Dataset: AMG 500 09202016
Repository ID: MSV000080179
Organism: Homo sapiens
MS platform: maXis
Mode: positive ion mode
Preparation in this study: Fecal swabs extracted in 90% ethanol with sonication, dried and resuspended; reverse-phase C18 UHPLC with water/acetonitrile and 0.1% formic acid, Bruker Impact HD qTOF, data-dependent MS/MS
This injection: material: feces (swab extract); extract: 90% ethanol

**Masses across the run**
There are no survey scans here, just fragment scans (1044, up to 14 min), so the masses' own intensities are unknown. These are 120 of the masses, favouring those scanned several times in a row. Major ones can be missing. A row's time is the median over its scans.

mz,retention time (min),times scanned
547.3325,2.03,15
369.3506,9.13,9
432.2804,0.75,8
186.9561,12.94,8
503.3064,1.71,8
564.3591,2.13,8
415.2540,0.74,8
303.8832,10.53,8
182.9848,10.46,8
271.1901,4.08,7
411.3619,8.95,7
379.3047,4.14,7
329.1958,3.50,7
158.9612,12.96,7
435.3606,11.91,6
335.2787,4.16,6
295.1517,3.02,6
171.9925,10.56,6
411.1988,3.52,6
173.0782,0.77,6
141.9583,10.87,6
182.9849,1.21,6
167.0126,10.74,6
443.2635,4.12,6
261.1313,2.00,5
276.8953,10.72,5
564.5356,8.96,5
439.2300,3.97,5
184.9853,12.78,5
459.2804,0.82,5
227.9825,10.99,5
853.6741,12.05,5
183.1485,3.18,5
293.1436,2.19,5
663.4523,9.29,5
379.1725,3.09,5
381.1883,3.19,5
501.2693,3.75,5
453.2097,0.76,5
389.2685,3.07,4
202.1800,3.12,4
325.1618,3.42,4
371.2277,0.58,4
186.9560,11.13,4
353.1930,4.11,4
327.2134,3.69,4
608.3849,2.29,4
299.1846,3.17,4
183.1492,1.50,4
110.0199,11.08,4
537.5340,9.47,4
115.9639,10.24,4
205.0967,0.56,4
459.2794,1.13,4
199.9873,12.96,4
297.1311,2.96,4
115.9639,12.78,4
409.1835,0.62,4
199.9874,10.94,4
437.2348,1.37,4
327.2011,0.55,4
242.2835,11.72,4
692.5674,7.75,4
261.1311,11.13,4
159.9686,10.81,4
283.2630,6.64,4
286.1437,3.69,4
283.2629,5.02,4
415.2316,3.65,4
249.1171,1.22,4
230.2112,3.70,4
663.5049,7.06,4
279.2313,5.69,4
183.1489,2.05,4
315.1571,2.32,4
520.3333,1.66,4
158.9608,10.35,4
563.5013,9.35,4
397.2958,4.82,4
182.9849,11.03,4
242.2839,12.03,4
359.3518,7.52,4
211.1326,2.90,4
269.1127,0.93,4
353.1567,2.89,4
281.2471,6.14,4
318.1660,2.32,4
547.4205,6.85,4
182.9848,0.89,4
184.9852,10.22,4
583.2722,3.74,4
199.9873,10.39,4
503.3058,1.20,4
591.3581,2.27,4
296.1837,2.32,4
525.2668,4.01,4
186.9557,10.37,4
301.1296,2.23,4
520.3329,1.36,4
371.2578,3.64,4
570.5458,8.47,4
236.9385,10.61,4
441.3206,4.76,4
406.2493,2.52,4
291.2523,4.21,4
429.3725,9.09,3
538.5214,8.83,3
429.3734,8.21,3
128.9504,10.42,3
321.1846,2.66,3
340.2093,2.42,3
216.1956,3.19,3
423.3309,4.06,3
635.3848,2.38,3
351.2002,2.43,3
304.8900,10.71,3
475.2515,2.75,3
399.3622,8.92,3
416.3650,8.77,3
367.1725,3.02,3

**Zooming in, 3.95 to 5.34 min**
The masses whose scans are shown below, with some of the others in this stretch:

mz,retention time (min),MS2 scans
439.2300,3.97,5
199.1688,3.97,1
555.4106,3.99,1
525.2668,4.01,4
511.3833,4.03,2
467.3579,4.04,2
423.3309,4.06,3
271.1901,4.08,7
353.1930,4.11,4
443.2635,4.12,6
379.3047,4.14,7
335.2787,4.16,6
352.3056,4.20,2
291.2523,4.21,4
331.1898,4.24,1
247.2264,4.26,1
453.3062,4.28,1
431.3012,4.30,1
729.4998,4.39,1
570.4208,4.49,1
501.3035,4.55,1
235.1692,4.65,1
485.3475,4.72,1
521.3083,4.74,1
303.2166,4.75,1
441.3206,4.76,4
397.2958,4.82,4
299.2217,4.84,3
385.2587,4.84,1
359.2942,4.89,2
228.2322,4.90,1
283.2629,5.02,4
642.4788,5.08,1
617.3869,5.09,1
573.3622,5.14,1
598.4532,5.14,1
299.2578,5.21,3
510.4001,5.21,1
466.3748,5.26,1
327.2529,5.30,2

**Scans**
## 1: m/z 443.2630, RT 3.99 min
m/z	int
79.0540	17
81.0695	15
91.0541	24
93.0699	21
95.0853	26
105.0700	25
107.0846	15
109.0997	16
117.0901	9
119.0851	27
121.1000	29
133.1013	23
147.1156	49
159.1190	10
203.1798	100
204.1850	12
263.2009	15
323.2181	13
Tentative composition C23H39O8+.
Possible structures for C23H38O8 [M+H]+ (probability): Cochliobolin E, CC(=O)OCC1C2C(COC3OC(CO)C(O)C(O)C3O)=C(C)C1(C)CCC2C(C)C, p=0.11 | not listed, p=0.89
Assigned peaks: 79.0540: C6H7+ | 81.0695: C6H9+ | 91.0541: C7H7+ | 93.0699: C7H9+ | 95.0853: C7H11+ | 105.0700: C8H9+ | 107.0846: C8H11+ | 117.0901: C6H13O2+ | 119.0851: C9H11+ | 121.1000: C9H13+ | 133.1013: C10H13+ | 147.1156: C11H15+ | 203.1798: C15H23+ | 263.2009: C17H27O2+ (loss of C6H12O6)

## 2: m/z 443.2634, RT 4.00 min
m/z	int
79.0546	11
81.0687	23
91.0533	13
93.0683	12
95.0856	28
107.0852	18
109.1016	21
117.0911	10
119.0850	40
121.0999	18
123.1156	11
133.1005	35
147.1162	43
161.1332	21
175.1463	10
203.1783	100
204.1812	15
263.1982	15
C23H39O8+; most likely C23H38O8 as [M+H]+. No structure assigned.
Possible structures for C23H38O8 [M+H]+ (probability): Cochliobolin E, CC(=O)OCC1C2C(COC3OC(CO)C(O)C(O)C3O)=C(C)C1(C)CCC2C(C)C, p=0.20 | not listed, p=0.80
Assigned peaks: 79.0546: C6H7+ | 81.0687: C6H9+ | 91.0533: C7H7+ | 95.0856: C7H11+ | 107.0852: C8H11+ | 109.1016: C8H13+ | 117.0911: C6H13O2+ | 119.0850: C9H11+ | 121.0999: C9H13+ | 123.1156: C9H15+ | 133.1005: C10H13+ | 147.1162: C11H15+ | 203.1783: C15H23+ | 263.1982: C17H27O2+ (loss of C6H12O6)

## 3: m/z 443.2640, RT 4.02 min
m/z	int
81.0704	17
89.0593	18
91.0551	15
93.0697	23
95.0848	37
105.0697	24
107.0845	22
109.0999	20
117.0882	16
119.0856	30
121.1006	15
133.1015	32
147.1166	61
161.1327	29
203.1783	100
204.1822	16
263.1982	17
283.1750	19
Tentative composition C23H39O8+.
Possible structures for C23H38O8 [M+H]+ (probability): Cochliobolin E, CC(=O)OCC1C2C(COC3OC(CO)C(O)C(O)C3O)=C(C)C1(C)CCC2C(C)C, p=0.11 | not listed, p=0.89
Assigned peaks: 81.0704: C6H9+ | 89.0593: C4H9O2+ | 93.0697: C7H9+ | 95.0848: C7H11+ | 105.0697: C8H9+ | 107.0845: C8H11+ | 109.0999: C8H13+ | 119.0856: C9H11+ | 121.1006: C9H13+ | 133.1015: C10H13+ | 147.1166: C11H15+ | 161.1327: C12H17+ | 203.1783: C15H23+ | 263.1982: C17H27O2+ (loss of C6H12O6) | 283.1750: C12H27O7+ (loss of C11H12O)

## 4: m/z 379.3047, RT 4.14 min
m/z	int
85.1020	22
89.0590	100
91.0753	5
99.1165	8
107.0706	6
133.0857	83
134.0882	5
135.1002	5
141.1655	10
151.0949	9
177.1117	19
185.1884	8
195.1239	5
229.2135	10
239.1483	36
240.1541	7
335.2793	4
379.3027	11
C20H43O6+; most likely C20H42O6 as [M+H]+. No structure assigned. Likely class: Organooxygen compounds.
Assigned peaks: 89.0590: C4H9O2+ | 91.0753: C4H11O2+ | 99.1165: C7H15+ | 107.0706: C4H11O3+ | 133.0857: C6H13O3+ | 135.1002: C6H15O3+ | 177.1117: C8H17O4+ | 185.1884: C12H25O+ (loss of C8H18O5) | 239.1483: C10H23O6+ (loss of C10H20) | 335.2793: C18H39O5+ (loss of C2H4O) | 379.3027: precursor

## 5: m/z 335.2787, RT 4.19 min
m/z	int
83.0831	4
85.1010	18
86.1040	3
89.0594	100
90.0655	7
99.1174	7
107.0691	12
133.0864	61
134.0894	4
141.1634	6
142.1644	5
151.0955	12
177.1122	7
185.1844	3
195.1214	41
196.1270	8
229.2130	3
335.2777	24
Ion formula C18H39O5+; adduct and structure open. Likely class: Organooxygen compounds.
Assigned peaks: 85.1010: C6H13+ | 99.1174: C7H15+ | 107.0691: C4H11O3+ | 141.1634: C10H21+ (loss of C8H18O5) | 151.0955: C6H15O4+ (loss of C12H24O) | 195.1214: C8H19O5+ (loss of C10H20) | 335.2777: precursor

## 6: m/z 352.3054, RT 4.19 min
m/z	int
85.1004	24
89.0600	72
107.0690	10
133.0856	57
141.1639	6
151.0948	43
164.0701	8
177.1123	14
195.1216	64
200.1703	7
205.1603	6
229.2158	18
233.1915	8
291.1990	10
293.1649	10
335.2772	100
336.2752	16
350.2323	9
C18H42NO5+; most likely C18H38O5 as [M+NH4]+. No structure assigned. Likely class: Organooxygen compounds.
Possible structures for C18H38O5 [M+NH4]+ (probability): 2-[2-[2-(2-decoxyethoxy)ethoxy]ethoxy]ethanol, CCCCCCCCCCOCCOCCOCCOCCO, p=0.37 | 2-[2-[2-[2-(8-methylnonoxy)ethoxy]ethoxy]ethoxy]ethanol, CC(C)CCCCCCCOCCOCCOCCOCCO, p=0.05 | not listed, p=0.58
Assigned peaks: 85.1004: C6H13+ | 107.0690: C4H11O3+ | 141.1639: C10H21+ | 195.1216: C8H19O5+ (loss of C10H23N) | 335.2772: C18H39O5+ (loss of NH3) | 336.2752: C17H38NO5+ (loss of CH4)

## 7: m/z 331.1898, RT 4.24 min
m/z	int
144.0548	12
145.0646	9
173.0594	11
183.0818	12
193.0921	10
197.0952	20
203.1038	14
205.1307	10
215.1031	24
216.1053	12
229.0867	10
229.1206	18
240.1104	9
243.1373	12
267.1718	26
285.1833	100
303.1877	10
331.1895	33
C20H27O4+; most likely C20H26O4 as [M+H]+. No structure assigned. Likely class: Prenol lipids.
Possible structures for C20H26O4 [M+H]+ (probability): Carnosol, CC(C)c1cc2c(c(O)c1O)C13CCCC(C)(C)C1CC2OC3=O, p=0.26 | CC(C)c1cc(O)c2c(c1O)C1CC3C(C)(C)CCCC23C(=O)O1, p=0.09 | not listed, p=0.65
Assigned peaks: 145.0646: C10H9O+ (loss of C10H18O3) | 173.0594: C11H9O2+ (loss of C9H18O2) | 197.0952: C14H13O+ (loss of C6H14O3) | 229.0867: C14H13O3+ (loss of C6H14O) | 229.1206: C15H17O2+ (loss of C5H10O2) | 243.1373: C16H19O2+ (loss of C4H8O2) | 285.1833: C19H25O2+ (loss of CH2O2) | 331.1895: precursor

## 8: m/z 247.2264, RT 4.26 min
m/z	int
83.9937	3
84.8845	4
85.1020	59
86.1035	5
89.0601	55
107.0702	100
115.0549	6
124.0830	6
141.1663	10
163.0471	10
C14H31O3+; most likely C14H30O3 as [M+H]+. No structure assigned. This scan alone may not settle the call.
Possible structures for C14H30O3 [M+H]+ (probability): 2-(2-decoxyethoxy)ethanol, CCCCCCCCCCOCCOCCO, p=0.11 | not listed, p=0.89
Assigned peaks: 107.0702: C4H11O3+ (loss of C10H20)

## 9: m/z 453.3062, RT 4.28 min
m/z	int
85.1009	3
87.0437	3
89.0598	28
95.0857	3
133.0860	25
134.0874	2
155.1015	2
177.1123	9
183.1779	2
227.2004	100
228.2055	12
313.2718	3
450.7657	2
Formula candidates: C22H45O9+ 0.62; C23H41N4O5+ 0.10. The first would be C22H44O9 as [M+H]+. Under C22H45O9+: fragments: 227.2004 C14H27O2+, 177.1123 C8H17O4+, 133.0860 C6H13O3+, 89.0598 C4H9O2+.

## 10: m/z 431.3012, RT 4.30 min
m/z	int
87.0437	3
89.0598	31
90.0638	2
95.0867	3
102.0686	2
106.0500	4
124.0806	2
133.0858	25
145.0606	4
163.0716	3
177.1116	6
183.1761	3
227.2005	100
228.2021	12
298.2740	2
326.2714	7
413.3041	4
C23H43O7+; most likely C23H42O7 as [M+H]+. No structure assigned.
Possible structures (probability): C=CC(=O)OCCOCCOCCOCCOC(=O)CCCCCCCCCCC as [M+H]+, p=0.18 | CCCCCCCCCCCC(=O)OCCOCCOCCOCCOCCC(=O)O as [M+H-H2O]+, p=0.06 | C#CCOCCOCCOCCOCCOCCOC(=O)CCCCCCCCC as [M+H]+, p=0.03 | not listed, p=0.73
Assigned peaks: 89.0598: C4H9O2+ | 133.0858: C6H13O3+ | 177.1116: C8H17O4+ | 227.2005: C14H27O2+

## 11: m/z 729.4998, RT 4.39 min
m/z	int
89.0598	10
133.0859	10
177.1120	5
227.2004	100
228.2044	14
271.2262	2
Likely CCCCCCCCCCCC(=O)OCCOCCOCCOCCOCCOCCOCCOCCOCCOCCOCCOCCO or a close isomer (C36H72O14, [M+H]+). Likely class: Fatty Acyls.
Assigned peaks: 89.0598: C4H9O2+ | 133.0859: C6H13O3+ | 177.1120: C8H17O4+ | 227.2004: C14H27O2+

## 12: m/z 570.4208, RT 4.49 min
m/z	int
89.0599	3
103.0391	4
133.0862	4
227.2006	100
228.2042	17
Likely CCCCCCCCCCCC(=O)OCCOCCOCCOCCOCCOCCOCCOCCO or a close isomer (C28H56O10, [M+NH4]+). Likely class: Fatty Acyls.
Assigned peaks: 227.2006: C14H27O2+

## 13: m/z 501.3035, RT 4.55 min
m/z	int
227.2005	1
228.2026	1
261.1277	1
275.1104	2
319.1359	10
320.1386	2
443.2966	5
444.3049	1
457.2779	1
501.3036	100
Likely CCCCCCCCCCCC(=O)OCCOCCOCCOCCOCCOCC(=O)O or a close isomer (C24H46O9, [M+Na]+). Likely class: Carboxylic acids and derivatives.
Assigned peaks: 227.2005: C14H27O2+ | 501.3036: precursor

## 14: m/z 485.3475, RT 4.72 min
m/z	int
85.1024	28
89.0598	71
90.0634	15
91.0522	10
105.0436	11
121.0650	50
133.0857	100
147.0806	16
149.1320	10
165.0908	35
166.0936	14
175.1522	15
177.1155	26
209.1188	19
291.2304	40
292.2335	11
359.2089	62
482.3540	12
Tentative composition C27H49O7+. This scan alone may not settle the call.
Possible structures for C27H48O7 [M+H]+ (probability): CCCCCCCCCc1ccc(OCCOCCOCCOCCOCCOCCO)cc1, p=0.36 | CCCCCCCCCc1ccccc1OCCOCCOCCOCCOCCOCCO, p=0.06 | not listed, p=0.58
Assigned peaks: 121.0650: C8H9O+ | 147.0806: C10H11O+ | 149.1320: C11H17+ | 165.0908: C10H13O2+ | 291.2304: C19H31O2+ (loss of C8H18O5)

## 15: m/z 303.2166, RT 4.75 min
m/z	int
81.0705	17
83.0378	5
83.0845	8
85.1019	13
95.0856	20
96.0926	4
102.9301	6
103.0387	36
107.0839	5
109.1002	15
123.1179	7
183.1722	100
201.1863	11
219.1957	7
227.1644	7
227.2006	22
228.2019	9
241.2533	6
C16H31O5+; most likely C16H30O5 as [M+H]+. No structure assigned. Likely class: Fatty Acyls.
Possible structures for C16H30O5 [M+H]+ (probability): 2-(2-dodecanoyloxyethoxy)acetic acid, CCCCCCCCCCCC(=O)OCCOCC(=O)O, p=0.18 | not listed, p=0.82
Assigned peaks: 81.0705: C6H9+ | 83.0845: C6H11+ | 85.1019: C6H13+ | 95.0856: C7H11+ | 103.0387: C4H7O3+ | 109.1002: C8H13+ (loss of C8H18O5) | 219.1957: C12H27O3+ (loss of C4H4O2) | 227.1644: C13H23O3+ (loss of C3H8O2) | 227.2006: C14H27O2+ (loss of C2H4O3)

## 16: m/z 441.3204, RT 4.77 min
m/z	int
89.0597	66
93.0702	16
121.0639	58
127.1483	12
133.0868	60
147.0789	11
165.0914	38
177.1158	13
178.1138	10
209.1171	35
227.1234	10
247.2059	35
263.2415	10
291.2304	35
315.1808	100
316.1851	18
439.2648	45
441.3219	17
C25H45O6+; most likely C25H44O6 as [M+H]+. No structure assigned.
Possible structures for C25H44O6 [M+H]+ (probability): CCCCCCC(C)(C)c1ccc(OCCOCCOCCOCCOCCO)cc1, p=0.23 | CCCCCCCCCc1ccc(OCCOCCOCCOCCOCCO)cc1, p=0.22 | not listed, p=0.55
Assigned peaks: 93.0702: C7H9+ | 121.0639: C8H9O+ | 127.1483: C9H19+ | 165.0914: C10H13O2+ | 209.1171: C12H17O3+ | 247.2059: C17H27O+ (loss of C8H18O5) | 291.2304: C19H31O2+ (loss of C6H14O4) | 315.1808: C16H27O6+ (loss of C9H18) | 441.3219: precursor

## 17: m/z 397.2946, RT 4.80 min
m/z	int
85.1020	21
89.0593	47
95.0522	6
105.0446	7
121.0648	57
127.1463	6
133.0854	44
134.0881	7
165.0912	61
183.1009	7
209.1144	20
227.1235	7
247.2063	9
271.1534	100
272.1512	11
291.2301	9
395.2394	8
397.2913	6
Tentatively CCCCCCC(C)(C)c1ccc(OCCOCCOCCOCCO)cc1 or a related isomer (C23H40O5, [M+H]+).
Possible structures for C23H40O5 [M+H]+ (probability): CCCCCCC(C)(C)c1ccc(OCCOCCOCCOCCO)cc1, p=0.38 | CCCC(C)(CC(C)C)c1ccc(OCCOCCOCCOCCO)cc1, p=0.05 | CCC(C)CCC(CC)c1ccc(OCCOCCOCCOCCO)cc1, p=0.04 | not listed, p=0.53
Assigned peaks: 85.1020: C6H13+ | 121.0648: C8H9O+ | 165.0912: C10H13O2+ | 183.1009: C10H15O3+ | 247.2063: C17H27O+ (loss of C6H14O4) | 271.1534: C14H23O5+ (loss of C9H18) | 291.2301: C19H31O2+ (loss of C4H10O3) | 397.2913: precursor

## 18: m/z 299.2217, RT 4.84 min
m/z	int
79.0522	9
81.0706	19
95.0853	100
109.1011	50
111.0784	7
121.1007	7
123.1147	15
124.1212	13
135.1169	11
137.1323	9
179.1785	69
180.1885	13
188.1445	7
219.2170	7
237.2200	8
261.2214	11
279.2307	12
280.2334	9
Tentative composition C17H31O4+.
Assigned peaks: 81.0706: C6H9+ | 95.0853: C7H11+ | 109.1011: C8H13+ (loss of C9H18O4) | 121.1007: C9H13+ (loss of C8H18O4) | 135.1169: C10H15+ (loss of C7H16O4) | 137.1323: C10H17+ (loss of C7H14O4) | 179.1785: C13H23+ (loss of C4H8O4) | 237.2200: C16H29O+ (loss of CH2O3)

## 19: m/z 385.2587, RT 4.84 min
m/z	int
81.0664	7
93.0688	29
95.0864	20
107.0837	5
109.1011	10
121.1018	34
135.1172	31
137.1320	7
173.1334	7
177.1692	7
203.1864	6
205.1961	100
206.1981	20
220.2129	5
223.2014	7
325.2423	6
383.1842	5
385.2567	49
Tentative composition C21H37O6+. This scan alone may not settle the call.

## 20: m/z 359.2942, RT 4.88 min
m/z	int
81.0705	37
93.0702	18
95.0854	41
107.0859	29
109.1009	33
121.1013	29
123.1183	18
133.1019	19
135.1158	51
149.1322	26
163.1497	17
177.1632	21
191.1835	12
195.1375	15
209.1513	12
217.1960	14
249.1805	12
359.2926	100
Ion formula C24H39O2+; adduct and structure open. Likely class: Steroids and steroid derivatives.
Assigned peaks: 81.0705: C6H9+ | 93.0702: C7H9+ | 95.0854: C7H11+ | 107.0859: C8H11+ | 109.1009: C8H13+ | 121.1013: C9H13+ | 135.1158: C10H15+ | 149.1322: C11H17+ | 177.1632: C13H21+ (loss of C11H18O2) | 195.1375: C12H19O2+ (loss of C12H20) | 359.2926: precursor

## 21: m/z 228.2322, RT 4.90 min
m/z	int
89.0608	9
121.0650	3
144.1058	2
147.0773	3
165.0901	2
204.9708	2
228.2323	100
Tentative composition C14H30NO+. This scan alone may not settle the call.

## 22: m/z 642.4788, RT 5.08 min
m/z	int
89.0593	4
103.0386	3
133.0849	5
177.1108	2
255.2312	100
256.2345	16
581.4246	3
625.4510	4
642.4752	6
Tentatively CCCCCCCCCCCCCC(=O)OCCOCCOCCOCCOCCOCCOCCOCCOCCO or a related isomer (C32H64O11, [M+NH4]+). Likely class: Fatty Acyls.
Assigned peaks: 133.0849: C6H13O3+ | 255.2312: C16H31O2+ | 625.4510: C32H65O11+ (loss of NH3) | 642.4752: precursor

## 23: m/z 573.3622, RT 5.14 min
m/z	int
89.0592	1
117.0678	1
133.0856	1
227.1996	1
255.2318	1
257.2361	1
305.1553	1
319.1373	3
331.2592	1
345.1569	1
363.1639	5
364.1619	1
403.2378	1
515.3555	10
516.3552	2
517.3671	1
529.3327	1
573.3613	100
C28H54NaO10+; most likely C28H54O10 as [M+Na]+. No structure assigned.
Possible structures for C28H54O10 [M+Na]+ (probability): CCCCCCCCCCCCCC(=O)OCCOCCOCCOCCOCCOCCOCC(=O)O (in silico), p=0.22 | not listed, p=0.78
Assigned peaks: 89.0592: C4H9O2+ | 133.0856: C6H13O3+ | 227.1996: C14H27O2+ | 255.2318: C16H31O2+ | 305.1553: C12H26NaO7+ | 331.2592: C20H36NaO2+ | 517.3671: C26H54NaO8+ (loss of C2O2) | 573.3613: precursor

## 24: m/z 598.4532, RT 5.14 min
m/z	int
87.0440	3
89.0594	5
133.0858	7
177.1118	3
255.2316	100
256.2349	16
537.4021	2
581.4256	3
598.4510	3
Tentatively CCCCCCCCCCCCCC(=O)OCCOCCOCCOCCOCCOCCOCCOCCO or a related isomer (C30H60O10, [M+NH4]+). Likely class: Fatty Acyls.
Assigned peaks: 89.0594: C4H9O2+ | 133.0858: C6H13O3+ | 255.2316: C16H31O2+ | 598.4510: precursor

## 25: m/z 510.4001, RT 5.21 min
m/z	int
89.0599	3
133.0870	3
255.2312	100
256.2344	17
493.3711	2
Tentatively CCCCCCCCCCCCCC(=O)OCCOCCOCCOCCOCCOCCO or a related isomer (C26H52O8, [M+NH4]+). Likely class: Fatty Acyls.
Assigned peaks: 255.2312: C16H31O2+

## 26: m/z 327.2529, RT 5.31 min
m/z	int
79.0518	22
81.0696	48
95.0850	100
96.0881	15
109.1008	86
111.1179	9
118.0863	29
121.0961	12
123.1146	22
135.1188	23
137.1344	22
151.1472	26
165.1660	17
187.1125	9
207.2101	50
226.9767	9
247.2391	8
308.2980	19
Ion formula C19H35O4+; adduct and structure open.
Assigned peaks: 81.0696: C6H9+ | 95.0850: C7H11+ | 109.1008: C8H13+ | 151.1472: C11H19+ (loss of C8H16O4) | 207.2101: C15H27+ (loss of C4H8O4)

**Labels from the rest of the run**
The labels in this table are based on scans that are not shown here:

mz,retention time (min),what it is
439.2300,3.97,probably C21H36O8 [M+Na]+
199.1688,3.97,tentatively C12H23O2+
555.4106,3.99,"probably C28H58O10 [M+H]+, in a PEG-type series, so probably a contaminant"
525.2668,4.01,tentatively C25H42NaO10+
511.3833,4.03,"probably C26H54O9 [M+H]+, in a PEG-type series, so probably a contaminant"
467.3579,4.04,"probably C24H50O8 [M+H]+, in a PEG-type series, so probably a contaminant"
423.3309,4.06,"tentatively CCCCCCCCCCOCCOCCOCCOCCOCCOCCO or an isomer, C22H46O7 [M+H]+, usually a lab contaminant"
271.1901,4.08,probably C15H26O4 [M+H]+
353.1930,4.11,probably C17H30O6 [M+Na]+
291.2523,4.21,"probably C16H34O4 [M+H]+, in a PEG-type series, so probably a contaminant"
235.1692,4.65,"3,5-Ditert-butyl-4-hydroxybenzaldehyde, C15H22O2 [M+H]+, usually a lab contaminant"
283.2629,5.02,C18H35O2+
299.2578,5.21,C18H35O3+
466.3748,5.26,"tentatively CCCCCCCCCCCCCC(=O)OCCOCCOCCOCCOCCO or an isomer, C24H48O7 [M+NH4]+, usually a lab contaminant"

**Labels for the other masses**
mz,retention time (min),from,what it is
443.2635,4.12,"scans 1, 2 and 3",probably C23H38O8 [M+H]+
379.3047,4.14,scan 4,"probably C20H42O6 [M+H]+, in a PEG-type series, so probably a contaminant"
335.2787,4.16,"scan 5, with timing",probably [M+H]+ of the molecule that gives 352.3056 (C18H38O5)
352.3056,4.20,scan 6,probably C18H38O5 [M+NH4]+
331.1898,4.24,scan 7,probably C20H26O4 [M+H]+
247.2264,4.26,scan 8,"probably C14H30O3 [M+H]+, in a PEG-type series, so probably a contaminant"
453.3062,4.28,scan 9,no label
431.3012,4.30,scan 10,probably C23H42O7 [M+H]+
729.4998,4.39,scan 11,"likely CCCCCCCCCCCC(=O)OCCOCCOCCOCCOCCOCCOCCOCCOCCOCCOCCOCCO or an isomer, C36H72O14 [M+H]+, usually a lab contaminant"
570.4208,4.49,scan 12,"likely CCCCCCCCCCCC(=O)OCCOCCOCCOCCOCCOCCOCCOCCO or an isomer, C28H56O10 [M+NH4]+, usually a lab contaminant"
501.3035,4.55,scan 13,"likely CCCCCCCCCCCC(=O)OCCOCCOCCOCCOCCOCC(=O)O or an isomer, C24H46O9 [M+Na]+, usually a lab contaminant"
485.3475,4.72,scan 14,tentatively C27H49O7+
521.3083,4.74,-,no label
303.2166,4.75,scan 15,probably C16H30O5 [M+H]+
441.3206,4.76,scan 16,probably C25H44O6 [M+H]+
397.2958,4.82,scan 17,"tentatively CCCCCCC(C)(C)c1ccc(OCCOCCOCCOCCO)cc1 or an isomer, C23H40O5 [M+H]+, usually a lab contaminant"
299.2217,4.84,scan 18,tentatively C17H31O4+
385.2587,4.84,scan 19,tentatively C21H37O6+
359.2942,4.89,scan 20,C24H39O2+
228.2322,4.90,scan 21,tentatively C14H30NO+
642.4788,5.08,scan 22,"tentatively CCCCCCCCCCCCCC(=O)OCCOCCOCCOCCOCCOCCOCCOCCOCCO or an isomer, C32H64O11 [M+NH4]+, usually a lab contaminant"
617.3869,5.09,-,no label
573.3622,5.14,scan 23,probably C28H54O10 [M+Na]+
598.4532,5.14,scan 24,"tentatively CCCCCCCCCCCCCC(=O)OCCOCCOCCOCCOCCOCCOCCOCCO or an isomer, C30H60O10 [M+NH4]+, usually a lab contaminant"
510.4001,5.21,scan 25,"tentatively CCCCCCCCCCCCCC(=O)OCCOCCOCCOCCOCCOCCO or an isomer, C26H52O8 [M+NH4]+, usually a lab contaminant"
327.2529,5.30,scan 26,C19H35O4+

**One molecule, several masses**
- At 4.20 min, 2 masses probably come from one molecule, C18H38O5: 352.3056 [M+NH4]+ and 335.2787 [M+H]+.